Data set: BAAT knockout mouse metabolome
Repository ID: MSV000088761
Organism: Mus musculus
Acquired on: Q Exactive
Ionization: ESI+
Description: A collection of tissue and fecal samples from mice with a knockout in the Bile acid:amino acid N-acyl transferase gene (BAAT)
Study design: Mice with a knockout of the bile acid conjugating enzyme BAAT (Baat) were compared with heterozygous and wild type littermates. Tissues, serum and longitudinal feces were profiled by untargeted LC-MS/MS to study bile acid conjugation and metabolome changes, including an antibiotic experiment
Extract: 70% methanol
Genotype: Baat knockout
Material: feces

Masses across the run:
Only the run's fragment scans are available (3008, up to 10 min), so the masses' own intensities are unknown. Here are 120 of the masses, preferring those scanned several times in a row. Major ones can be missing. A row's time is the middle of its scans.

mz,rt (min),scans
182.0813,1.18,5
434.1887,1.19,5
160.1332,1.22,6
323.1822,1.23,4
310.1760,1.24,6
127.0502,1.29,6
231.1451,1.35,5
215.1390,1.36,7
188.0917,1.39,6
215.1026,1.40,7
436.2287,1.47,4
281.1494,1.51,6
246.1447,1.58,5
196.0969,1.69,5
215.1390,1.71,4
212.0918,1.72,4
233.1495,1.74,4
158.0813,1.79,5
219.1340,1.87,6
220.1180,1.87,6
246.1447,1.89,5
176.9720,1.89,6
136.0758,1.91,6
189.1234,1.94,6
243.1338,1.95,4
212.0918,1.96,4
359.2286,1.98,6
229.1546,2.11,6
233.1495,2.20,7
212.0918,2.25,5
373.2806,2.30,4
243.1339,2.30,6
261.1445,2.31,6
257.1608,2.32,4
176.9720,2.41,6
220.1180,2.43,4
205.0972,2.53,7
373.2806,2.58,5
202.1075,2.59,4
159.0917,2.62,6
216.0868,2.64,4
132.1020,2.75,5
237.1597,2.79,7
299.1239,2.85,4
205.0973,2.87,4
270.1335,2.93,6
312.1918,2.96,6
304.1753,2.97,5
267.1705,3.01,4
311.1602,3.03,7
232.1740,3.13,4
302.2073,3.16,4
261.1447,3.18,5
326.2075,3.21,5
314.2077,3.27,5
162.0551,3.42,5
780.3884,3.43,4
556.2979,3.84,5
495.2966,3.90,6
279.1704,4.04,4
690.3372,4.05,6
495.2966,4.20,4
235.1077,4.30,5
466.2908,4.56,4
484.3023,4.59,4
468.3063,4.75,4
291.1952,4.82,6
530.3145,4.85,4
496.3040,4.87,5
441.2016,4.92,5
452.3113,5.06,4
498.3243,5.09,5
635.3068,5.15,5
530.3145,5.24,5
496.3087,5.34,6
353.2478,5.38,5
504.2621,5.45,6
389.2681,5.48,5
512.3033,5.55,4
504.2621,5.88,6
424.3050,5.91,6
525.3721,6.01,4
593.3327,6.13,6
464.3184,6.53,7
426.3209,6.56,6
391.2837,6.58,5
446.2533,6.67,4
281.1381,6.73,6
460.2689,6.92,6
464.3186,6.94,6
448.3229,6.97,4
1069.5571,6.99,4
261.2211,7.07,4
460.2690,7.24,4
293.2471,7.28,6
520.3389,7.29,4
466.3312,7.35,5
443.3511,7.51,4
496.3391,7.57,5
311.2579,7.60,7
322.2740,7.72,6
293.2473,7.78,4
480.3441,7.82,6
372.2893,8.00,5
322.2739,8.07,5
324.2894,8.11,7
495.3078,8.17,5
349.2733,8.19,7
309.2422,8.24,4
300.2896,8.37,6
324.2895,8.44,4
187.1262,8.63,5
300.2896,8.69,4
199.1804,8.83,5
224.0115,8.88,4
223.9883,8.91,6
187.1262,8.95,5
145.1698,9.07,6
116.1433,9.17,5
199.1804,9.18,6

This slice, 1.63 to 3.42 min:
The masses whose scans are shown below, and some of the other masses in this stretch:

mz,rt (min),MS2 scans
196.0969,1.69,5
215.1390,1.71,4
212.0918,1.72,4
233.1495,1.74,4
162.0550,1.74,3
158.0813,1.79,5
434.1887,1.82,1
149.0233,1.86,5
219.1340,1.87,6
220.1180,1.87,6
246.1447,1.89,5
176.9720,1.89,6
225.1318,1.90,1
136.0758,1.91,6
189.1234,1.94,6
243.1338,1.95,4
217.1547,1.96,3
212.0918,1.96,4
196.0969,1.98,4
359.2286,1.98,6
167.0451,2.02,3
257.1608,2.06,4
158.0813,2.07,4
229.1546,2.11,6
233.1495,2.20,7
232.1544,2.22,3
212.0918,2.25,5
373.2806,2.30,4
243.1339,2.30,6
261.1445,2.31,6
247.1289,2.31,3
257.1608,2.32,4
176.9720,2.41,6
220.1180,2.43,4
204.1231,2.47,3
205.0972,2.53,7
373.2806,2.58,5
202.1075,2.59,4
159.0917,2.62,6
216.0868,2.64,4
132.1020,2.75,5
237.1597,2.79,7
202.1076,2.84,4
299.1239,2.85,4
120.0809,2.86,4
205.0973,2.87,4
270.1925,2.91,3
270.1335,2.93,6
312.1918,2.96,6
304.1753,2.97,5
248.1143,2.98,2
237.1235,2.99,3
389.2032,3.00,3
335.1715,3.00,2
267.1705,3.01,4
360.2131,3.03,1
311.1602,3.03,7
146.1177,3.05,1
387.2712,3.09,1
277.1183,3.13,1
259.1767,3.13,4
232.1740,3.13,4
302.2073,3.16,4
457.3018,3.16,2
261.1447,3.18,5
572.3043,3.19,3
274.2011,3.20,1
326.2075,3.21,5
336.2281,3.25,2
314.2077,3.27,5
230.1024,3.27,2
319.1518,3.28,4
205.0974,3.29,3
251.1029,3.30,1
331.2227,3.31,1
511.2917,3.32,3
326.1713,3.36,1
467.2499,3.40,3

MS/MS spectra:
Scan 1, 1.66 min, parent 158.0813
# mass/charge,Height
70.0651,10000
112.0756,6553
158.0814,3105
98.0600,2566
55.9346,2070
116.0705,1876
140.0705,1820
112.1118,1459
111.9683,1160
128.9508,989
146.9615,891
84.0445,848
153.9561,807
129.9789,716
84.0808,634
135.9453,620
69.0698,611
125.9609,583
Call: Precursor loses H2O to 140.0705, C2H2O to 116.0705, CH2O2 to 112.0756, C2H4O2 to 98.0600. Likely N-acetylproline, CC(=O)N1CCCC1C(=O)O (C7H11NO3, [M+H]+). Likely class: Carboxylic acids and derivatives.
Candidates for C7H11NO3 [M+H]+, with the chance of each: N-acetylproline, CC(=O)N1CCCC1C(=O)O, p=82%; not listed, p=18%

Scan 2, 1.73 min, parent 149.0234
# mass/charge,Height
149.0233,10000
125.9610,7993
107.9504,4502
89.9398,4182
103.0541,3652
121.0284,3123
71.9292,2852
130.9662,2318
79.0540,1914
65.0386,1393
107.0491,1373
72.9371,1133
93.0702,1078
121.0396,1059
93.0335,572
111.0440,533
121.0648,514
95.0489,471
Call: Likely inorganic or metal-containing ion.

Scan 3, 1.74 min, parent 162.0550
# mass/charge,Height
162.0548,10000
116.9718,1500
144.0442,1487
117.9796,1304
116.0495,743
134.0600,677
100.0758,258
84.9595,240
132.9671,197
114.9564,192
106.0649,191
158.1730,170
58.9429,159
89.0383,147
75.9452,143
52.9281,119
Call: Precursor loses H2O to 144.0442, CO to 134.0600, CH2O2 to 116.0495. Likely formula C9H7NO2 ([M+H]+, ion C9H8NO2+).

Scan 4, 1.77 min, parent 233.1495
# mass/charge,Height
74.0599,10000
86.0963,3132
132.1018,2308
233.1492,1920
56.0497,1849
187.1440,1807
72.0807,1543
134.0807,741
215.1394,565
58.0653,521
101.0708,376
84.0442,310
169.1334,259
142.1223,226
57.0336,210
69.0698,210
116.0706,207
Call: Precursor loses CH2O2 to 187.1440. Likely formula C10H20N2O4 ([M+H]+, ion C10H21N2O4+). Likely class: Carboxylic acids and derivatives.

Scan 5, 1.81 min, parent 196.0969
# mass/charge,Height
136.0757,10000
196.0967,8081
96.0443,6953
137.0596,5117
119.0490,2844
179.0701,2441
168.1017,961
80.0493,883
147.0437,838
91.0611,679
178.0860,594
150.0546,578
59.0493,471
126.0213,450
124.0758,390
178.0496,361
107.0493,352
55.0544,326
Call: Precursor loses NH3 to 179.0701, C2H4O2 to 136.0757. Likely Tyrosine methyl ester, COC(=O)C(N)Cc1ccc(O)cc1 (C10H13NO3, [M+H]+). Likely class: Carboxylic acids and derivatives.
Candidates for C10H13NO3 [M+H]+, with the chance of each: Tyrosine methyl ester, COC(=O)C(N)Cc1ccc(O)cc1, p=85%; not listed, p=15%

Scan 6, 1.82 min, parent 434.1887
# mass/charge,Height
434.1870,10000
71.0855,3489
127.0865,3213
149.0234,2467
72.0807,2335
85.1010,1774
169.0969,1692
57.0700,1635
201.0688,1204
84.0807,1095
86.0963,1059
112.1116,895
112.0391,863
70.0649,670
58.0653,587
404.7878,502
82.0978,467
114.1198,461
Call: Best ion formula, uncertain: C17H32N5O4S2+.

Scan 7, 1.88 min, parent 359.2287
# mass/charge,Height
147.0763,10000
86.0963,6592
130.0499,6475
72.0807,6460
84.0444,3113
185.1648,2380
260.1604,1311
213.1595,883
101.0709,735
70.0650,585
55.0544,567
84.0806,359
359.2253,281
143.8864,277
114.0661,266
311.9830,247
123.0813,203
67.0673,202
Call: Likely formula C16H30N4O5 ([M+H]+, ion C16H31N4O5+). Likely class: Polypeptides.
Candidates for C16H30N4O5 [M+H]+, with the chance of each: Val-Leu-Gln, CC(C)CC(NC(=O)C(N)C(C)C)C(=O)NC(CCC(N)=O)C(=O)O, p=21%; Val-Ile-Gln, CCC(C)C(NC(=O)C(N)C(C)C)C(=O)NC(CCC(N)=O)C(=O)O, p=12%; not listed, p=67%

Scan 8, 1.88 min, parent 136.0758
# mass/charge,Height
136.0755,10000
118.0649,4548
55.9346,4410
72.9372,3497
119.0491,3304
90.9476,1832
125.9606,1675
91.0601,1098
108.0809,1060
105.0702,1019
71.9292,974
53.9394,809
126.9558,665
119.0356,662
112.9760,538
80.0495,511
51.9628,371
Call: Precursor loses NH3 to 119.0491, H2O to 118.0649, CO to 108.0809. Composition C8H10NO+; not identified further. May be an in-source fragment.

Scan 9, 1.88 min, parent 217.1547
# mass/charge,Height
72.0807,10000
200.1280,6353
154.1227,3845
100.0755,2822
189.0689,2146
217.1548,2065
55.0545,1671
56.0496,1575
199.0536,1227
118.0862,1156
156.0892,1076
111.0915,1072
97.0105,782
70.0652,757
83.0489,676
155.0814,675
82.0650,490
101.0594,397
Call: Precursor loses NH3 to 200.1280. Tentatively 2-(5-aminopentanoylamino)-3-methylbutanoic acid, CC(C)C(NC(=O)CCCCN)C(=O)O (C10H20N2O3, [M+H]+).
Candidates for C10H20N2O3 [M+H]+, with the chance of each: 2-(5-aminopentanoylamino)-3-methylbutanoic acid, CC(C)C(NC(=O)CCCCN)C(=O)O, p=62%; 2-(5-aminopentanoylamino)pentanoic acid, CCCC(NC(=O)CCCCN)C(=O)O, p=5%; not listed, p=33%

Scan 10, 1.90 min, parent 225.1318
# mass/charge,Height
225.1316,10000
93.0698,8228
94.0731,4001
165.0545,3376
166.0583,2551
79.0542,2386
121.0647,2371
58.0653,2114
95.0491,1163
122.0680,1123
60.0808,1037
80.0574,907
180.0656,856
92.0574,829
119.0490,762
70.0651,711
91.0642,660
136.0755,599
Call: Precursor loses C3H9N to 166.0583. Low-mass fragments fit 121.0647 C8H9O+, 95.0491 C6H7O+, 93.0698 C7H9+, 79.0542 C6H7+, 58.0653 C3H8N+.

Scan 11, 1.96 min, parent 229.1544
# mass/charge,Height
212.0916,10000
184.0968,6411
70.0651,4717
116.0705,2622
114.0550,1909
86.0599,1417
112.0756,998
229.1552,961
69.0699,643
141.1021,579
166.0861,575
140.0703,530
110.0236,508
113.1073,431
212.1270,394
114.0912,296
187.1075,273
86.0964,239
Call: Precursor loses C2H7N to 184.0968. Likely formula C11H20N2O3 ([M+H]+, ion C11H21N2O3+). Likely class: Carboxylic acids and derivatives.
Candidates for C11H20N2O3 [M+H]+, with the chance of each: 1-(6-aminohexanoyl)pyrrolidine-2-carboxylic acid, NCCCCCC(=O)N1CCCC1C(=O)O (in silico), p=10%; not listed, p=90%

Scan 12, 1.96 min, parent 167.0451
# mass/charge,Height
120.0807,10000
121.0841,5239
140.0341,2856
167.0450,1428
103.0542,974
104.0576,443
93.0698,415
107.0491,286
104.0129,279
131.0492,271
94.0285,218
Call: Precursor loses HCN to 140.0341. Best ion formula, uncertain: C7H7N2O3+. Some main peaks are unassigned, so the spectrum may be mixed.

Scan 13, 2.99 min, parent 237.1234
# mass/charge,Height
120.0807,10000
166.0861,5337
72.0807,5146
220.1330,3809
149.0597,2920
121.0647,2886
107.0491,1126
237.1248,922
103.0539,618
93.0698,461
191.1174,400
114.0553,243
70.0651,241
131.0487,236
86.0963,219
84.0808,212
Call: Likely formula C12H16N2O3 ([M+H]+, ion C12H17N2O3+).
Candidates for C12H16N2O3 [M+H]+, with the chance of each: Ala-phe, CC(N)C(=O)NC(Cc1ccccc1)C(=O)O, p=16%; beta-Ala-Phe, NCCC(=O)NC(Cc1ccccc1)C(=O)O, p=10%; 2-[[2-(methylamino)acetyl]amino]-3-phenylpropanoic acid, CNCC(=O)NC(Cc1ccccc1)C(=O)O (in silico), p=3%; not listed, p=71%

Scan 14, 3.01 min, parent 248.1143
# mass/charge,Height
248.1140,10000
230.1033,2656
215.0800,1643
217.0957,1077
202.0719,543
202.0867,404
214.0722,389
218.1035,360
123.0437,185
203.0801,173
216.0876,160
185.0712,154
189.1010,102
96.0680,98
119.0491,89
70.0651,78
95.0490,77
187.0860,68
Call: Likely formula C11H13N5O2 ([M+H]+, ion C11H14N5O2+).
Candidates for C11H13N5O2 [M+H]+, with the chance of each: CC(CO)c1cn2c3nc[nH]c3c(=O)n(C)c2n1 (in silico), p=17%; not listed, p=83%

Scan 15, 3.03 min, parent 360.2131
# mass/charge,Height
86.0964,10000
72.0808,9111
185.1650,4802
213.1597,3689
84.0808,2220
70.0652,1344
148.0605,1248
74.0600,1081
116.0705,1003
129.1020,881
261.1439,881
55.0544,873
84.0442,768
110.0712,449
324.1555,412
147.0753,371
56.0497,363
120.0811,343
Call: Likely formula C16H29N3O6 ([M+H]+, ion C16H30N3O6+).
Candidates for C16H29N3O6 [M+H]+, with the chance of each: Ile-Val-Glu, CCC(C)C(N)C(=O)NC(C(=O)NC(CCC(=O)O)C(=O)O)C(C)C, p=48%; Leu-Val-Glu, CC(C)CC(N)C(=O)NC(C(=O)NC(CCC(=O)O)C(=O)O)C(C)C, p=6%; Val-Ile-Glu, CCC(C)C(NC(=O)C(N)C(C)C)C(=O)NC(CCC(=O)O)C(=O)O, p=4%; not listed, p=42%

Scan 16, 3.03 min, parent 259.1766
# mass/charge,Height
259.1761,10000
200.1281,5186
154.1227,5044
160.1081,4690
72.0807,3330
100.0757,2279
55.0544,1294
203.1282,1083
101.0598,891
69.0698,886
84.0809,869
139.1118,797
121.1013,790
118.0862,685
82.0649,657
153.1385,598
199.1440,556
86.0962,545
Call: Likely formula C11H22N4O3 ([M+H]+, ion C11H23N4O3+). Likely class: Carboxylic acids and derivatives.
Candidates for C11H22N4O3 [M+H]+, with the chance of each: CC(C)C(NC(=O)CCCCNC(=N)N)C(=O)O (in silico), p=18%; 5-[5-(diaminomethylideneamino)pentanoylamino]pentanoic acid, NC(N)=NCCCCC(=O)NCCCCC(=O)O, p=4%; not listed, p=78%

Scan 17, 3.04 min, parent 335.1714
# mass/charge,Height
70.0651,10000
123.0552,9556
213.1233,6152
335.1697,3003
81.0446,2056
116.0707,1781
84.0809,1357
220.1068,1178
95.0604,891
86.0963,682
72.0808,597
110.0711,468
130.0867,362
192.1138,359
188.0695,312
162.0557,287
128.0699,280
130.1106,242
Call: Likely formula C16H22N4O4 ([M+H]+, ion C16H23N4O4+).
Candidates for C16H22N4O4 [M+H]+, with the chance of each: O=C(O)C1CCCN1C(=O)C1CCCN1C(=O)CCc1cnc[nH]1 (in silico), p=22%; not listed, p=78%

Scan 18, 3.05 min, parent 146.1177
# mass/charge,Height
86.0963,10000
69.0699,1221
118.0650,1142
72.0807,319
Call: Composition C7H16NO2+; not identified further. Likely class: Carboxylic acids and derivatives. May be an in-source fragment.

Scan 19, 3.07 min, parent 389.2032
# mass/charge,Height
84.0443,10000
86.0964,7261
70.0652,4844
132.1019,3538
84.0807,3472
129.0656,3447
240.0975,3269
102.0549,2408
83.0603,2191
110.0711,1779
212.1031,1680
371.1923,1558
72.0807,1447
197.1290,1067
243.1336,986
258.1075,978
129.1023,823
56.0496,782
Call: Likely formula C16H28N4O7 ([M+H]+, ion C16H29N4O7+).
Candidates for C16H28N4O7 [M+H]+, with the chance of each: Gln-Glu-Leu, CC(C)CC(NC(=O)C(CCC(=O)O)NC(=O)C(N)CCC(N)=O)C(=O)O, p=34%; Gln-Glu-Ile, CCC(C)C(NC(=O)C(CCC(=O)O)NC(=O)C(N)CCC(N)=O)C(=O)O, p=9%; Glu-Gln-Leu, CC(C)CC(NC(=O)C(CCC(N)=O)NC(=O)C(N)CCC(=O)O)C(=O)O, p=8%; not listed, p=49%

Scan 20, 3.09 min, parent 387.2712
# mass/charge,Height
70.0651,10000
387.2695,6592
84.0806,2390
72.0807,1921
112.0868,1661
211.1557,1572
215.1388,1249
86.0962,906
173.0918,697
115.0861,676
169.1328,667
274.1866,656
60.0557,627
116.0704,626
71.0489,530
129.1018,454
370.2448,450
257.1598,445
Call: Likely formula C17H34N6O4 ([M+H]+, ion C17H35N6O4+). Likely class: Polypeptides.

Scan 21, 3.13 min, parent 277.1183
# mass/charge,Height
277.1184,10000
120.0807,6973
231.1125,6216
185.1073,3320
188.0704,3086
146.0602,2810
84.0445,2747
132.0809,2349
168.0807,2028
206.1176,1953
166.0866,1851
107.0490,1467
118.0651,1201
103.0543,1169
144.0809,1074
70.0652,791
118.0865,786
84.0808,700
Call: Composition C14H17N2O4+; not identified further.

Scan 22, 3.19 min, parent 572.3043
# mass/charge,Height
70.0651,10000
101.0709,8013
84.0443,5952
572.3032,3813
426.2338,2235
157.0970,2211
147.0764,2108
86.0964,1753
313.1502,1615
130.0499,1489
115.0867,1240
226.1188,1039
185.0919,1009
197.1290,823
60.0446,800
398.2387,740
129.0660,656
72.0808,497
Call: Likely formula C24H41N7O9 ([M+H]+, ion C24H42N7O9+).

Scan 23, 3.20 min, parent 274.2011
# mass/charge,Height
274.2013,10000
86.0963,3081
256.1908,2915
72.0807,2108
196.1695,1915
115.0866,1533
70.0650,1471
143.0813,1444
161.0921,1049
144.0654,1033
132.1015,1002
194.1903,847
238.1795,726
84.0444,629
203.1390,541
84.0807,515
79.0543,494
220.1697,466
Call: Likely formula C14H27NO4 ([M+H]+, ion C14H28NO4+).

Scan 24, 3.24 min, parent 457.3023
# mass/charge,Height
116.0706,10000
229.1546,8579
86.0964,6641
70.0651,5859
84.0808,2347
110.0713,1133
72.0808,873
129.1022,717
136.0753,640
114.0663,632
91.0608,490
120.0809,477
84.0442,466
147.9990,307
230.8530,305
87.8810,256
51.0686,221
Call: Composition C22H41N4O6+; not identified further. Likely class: Carboxylic acids and derivatives.

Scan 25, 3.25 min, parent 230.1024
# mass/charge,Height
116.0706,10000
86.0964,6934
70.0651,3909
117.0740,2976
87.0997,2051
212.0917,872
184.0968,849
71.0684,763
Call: Likely formula C10H15NO5 ([M+H]+, ion C10H16NO5+). Likely class: Carboxylic acids and derivatives.
Candidates for C10H15NO5 [M+H]+, with the chance of each: 1-(4-carboxybutanoyl)pyrrolidine-2-carboxylic acid, O=C(O)CCCC(=O)N1CCCC1C(=O)O, p=16%; CC(CC(=O)O)C(=O)N1CCCC1C(=O)O, p=16%; 1-[(3R)-3-carboxybutanoyl]pyrrolidine-2-carboxylic acid, CC(CC(=O)N1CCCC1C(=O)O)C(=O)O, p=16%; not listed, p=52%

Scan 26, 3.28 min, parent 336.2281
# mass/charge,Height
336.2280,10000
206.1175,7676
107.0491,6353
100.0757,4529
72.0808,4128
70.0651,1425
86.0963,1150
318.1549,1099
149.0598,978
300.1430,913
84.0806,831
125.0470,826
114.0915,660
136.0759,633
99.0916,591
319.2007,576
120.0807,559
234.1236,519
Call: Likely formula C18H29N3O3 ([M+H]+, ion C18H30N3O3+). Likely class: Phenols.
Candidates for C18H29N3O3 [M+H]+, with the chance of each: CC(=O)NCCCCNCCCNC(=O)CCc1ccc(O)cc1 (in silico), p=20%; CC(=O)NCCCNCCCCNC(=O)CCc1ccc(O)cc1 (in silico), p=3%; not listed, p=77%

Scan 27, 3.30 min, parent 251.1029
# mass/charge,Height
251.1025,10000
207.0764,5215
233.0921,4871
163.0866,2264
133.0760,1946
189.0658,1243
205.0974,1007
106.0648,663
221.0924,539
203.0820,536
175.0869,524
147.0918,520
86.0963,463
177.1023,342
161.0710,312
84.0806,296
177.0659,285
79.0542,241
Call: Composition C12H15N2O4+; not identified further.

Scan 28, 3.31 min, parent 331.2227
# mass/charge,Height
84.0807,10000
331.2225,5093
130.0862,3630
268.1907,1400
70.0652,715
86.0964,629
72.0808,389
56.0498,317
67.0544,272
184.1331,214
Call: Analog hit: Lys-C8:0 | CCCCCCCC(=O)NC(CCCCN)C(=O)O | [M+H]+ | delta +58.0055 | +C2H2O2. That gives C16H30N2O5 ([M+H]+). The scaffold is a hypothesis.

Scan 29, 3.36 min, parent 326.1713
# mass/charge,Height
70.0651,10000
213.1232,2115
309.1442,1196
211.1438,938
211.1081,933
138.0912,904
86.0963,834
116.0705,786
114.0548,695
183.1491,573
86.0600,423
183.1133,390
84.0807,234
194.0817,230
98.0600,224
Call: Likely formula C15H23N3O5 ([M+H]+, ion C15H24N3O5+).

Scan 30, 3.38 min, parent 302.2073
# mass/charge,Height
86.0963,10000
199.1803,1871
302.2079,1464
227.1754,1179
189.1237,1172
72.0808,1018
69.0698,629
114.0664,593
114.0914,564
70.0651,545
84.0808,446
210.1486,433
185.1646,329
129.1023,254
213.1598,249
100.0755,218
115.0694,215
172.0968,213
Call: Likely formula C14H27N3O4 ([M+H]+, ion C14H28N3O4+).

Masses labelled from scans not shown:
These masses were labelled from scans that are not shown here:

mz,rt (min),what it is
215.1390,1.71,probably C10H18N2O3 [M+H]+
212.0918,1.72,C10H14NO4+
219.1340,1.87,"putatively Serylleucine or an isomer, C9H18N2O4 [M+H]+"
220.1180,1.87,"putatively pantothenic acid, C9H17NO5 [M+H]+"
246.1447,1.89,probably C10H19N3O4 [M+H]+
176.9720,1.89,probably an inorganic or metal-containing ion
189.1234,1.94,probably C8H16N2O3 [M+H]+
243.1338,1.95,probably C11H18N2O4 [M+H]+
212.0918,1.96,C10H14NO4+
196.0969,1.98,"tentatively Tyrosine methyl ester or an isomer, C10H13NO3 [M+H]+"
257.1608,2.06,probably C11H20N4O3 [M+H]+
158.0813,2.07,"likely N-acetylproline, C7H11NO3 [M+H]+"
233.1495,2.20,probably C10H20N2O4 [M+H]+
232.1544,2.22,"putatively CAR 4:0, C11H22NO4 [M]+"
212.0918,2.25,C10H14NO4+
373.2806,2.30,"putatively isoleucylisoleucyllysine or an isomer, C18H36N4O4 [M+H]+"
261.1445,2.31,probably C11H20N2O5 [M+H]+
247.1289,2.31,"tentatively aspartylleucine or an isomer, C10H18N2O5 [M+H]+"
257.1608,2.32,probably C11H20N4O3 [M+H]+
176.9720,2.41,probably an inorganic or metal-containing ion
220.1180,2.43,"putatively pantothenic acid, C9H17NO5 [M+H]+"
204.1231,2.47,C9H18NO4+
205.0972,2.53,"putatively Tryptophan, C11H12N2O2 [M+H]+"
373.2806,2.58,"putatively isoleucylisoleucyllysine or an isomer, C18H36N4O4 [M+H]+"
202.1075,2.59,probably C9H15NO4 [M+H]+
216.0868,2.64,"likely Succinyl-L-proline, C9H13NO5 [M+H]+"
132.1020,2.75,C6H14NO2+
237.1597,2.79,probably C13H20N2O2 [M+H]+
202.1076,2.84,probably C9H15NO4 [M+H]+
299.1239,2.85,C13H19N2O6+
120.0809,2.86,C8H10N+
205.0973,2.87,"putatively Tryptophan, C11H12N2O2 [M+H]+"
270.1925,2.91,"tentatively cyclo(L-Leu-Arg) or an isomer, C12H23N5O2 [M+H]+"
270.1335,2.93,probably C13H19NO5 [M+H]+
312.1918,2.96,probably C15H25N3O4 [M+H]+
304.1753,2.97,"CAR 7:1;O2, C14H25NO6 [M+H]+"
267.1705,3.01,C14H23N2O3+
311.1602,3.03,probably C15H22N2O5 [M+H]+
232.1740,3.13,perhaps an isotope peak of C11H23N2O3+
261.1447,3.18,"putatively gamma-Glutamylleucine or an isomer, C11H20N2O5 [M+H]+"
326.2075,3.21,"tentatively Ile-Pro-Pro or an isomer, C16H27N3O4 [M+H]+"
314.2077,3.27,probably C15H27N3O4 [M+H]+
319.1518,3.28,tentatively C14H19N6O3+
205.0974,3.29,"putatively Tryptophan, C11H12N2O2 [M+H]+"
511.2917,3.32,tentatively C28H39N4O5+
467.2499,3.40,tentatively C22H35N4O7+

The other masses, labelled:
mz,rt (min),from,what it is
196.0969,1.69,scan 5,"likely Tyrosine methyl ester, C10H13NO3 [M+H]+"
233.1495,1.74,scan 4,probably C10H20N2O4 [M+H]+
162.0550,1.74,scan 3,probably C9H7NO2 [M+H]+
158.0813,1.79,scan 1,"likely N-acetylproline, C7H11NO3 [M+H]+"
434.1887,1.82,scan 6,tentatively C17H32N5O4S2+
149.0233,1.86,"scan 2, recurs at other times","probably an inorganic or metal-containing ion (perhaps background, or a peak's tail)"
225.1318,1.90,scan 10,unknown
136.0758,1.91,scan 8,probably C8H10NO+
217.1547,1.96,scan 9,"tentatively 2-(5-aminopentanoylamino)-3-methylbutanoic acid, C10H20N2O3 [M+H]+"
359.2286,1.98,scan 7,probably C16H30N4O5 [M+H]+
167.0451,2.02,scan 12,tentatively C7H7N2O3+ (the spectrum may be mixed)
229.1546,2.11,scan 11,probably C11H20N2O3 [M+H]+
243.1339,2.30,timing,probably [M+H-H2O]+ of the molecule that gives 261.1445 (C11H20N2O5)
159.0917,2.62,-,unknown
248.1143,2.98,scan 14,probably C11H13N5O2 [M+H]+
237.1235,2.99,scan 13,probably C12H16N2O3 [M+H]+
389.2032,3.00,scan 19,probably C16H28N4O7 [M+H]+
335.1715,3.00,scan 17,probably C16H22N4O4 [M+H]+
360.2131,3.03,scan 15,probably C16H29N3O6 [M+H]+
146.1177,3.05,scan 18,C7H16NO2+
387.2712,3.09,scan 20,probably C17H34N6O4 [M+H]+
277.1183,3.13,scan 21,C14H17N2O4+
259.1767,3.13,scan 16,probably C11H22N4O3 [M+H]+
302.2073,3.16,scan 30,probably C14H27N3O4 [M+H]+
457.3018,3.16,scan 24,C22H41N4O6+
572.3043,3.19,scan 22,probably C24H41N7O9 [M+H]+
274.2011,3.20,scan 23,probably C14H27NO4 [M+H]+
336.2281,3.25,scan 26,probably C18H29N3O3 [M+H]+
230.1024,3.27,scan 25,probably C10H15NO5 [M+H]+
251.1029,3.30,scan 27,C12H15N2O4+
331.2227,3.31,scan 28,probably C16H30N2O5 [M+H]+
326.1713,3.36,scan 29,probably C15H23N3O5 [M+H]+

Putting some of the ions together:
- At 2.31 min, 2 masses probably come from one molecule, C11H20N2O5: 261.1445 [M+H]+ and 243.1339 [M+H-H2O]+.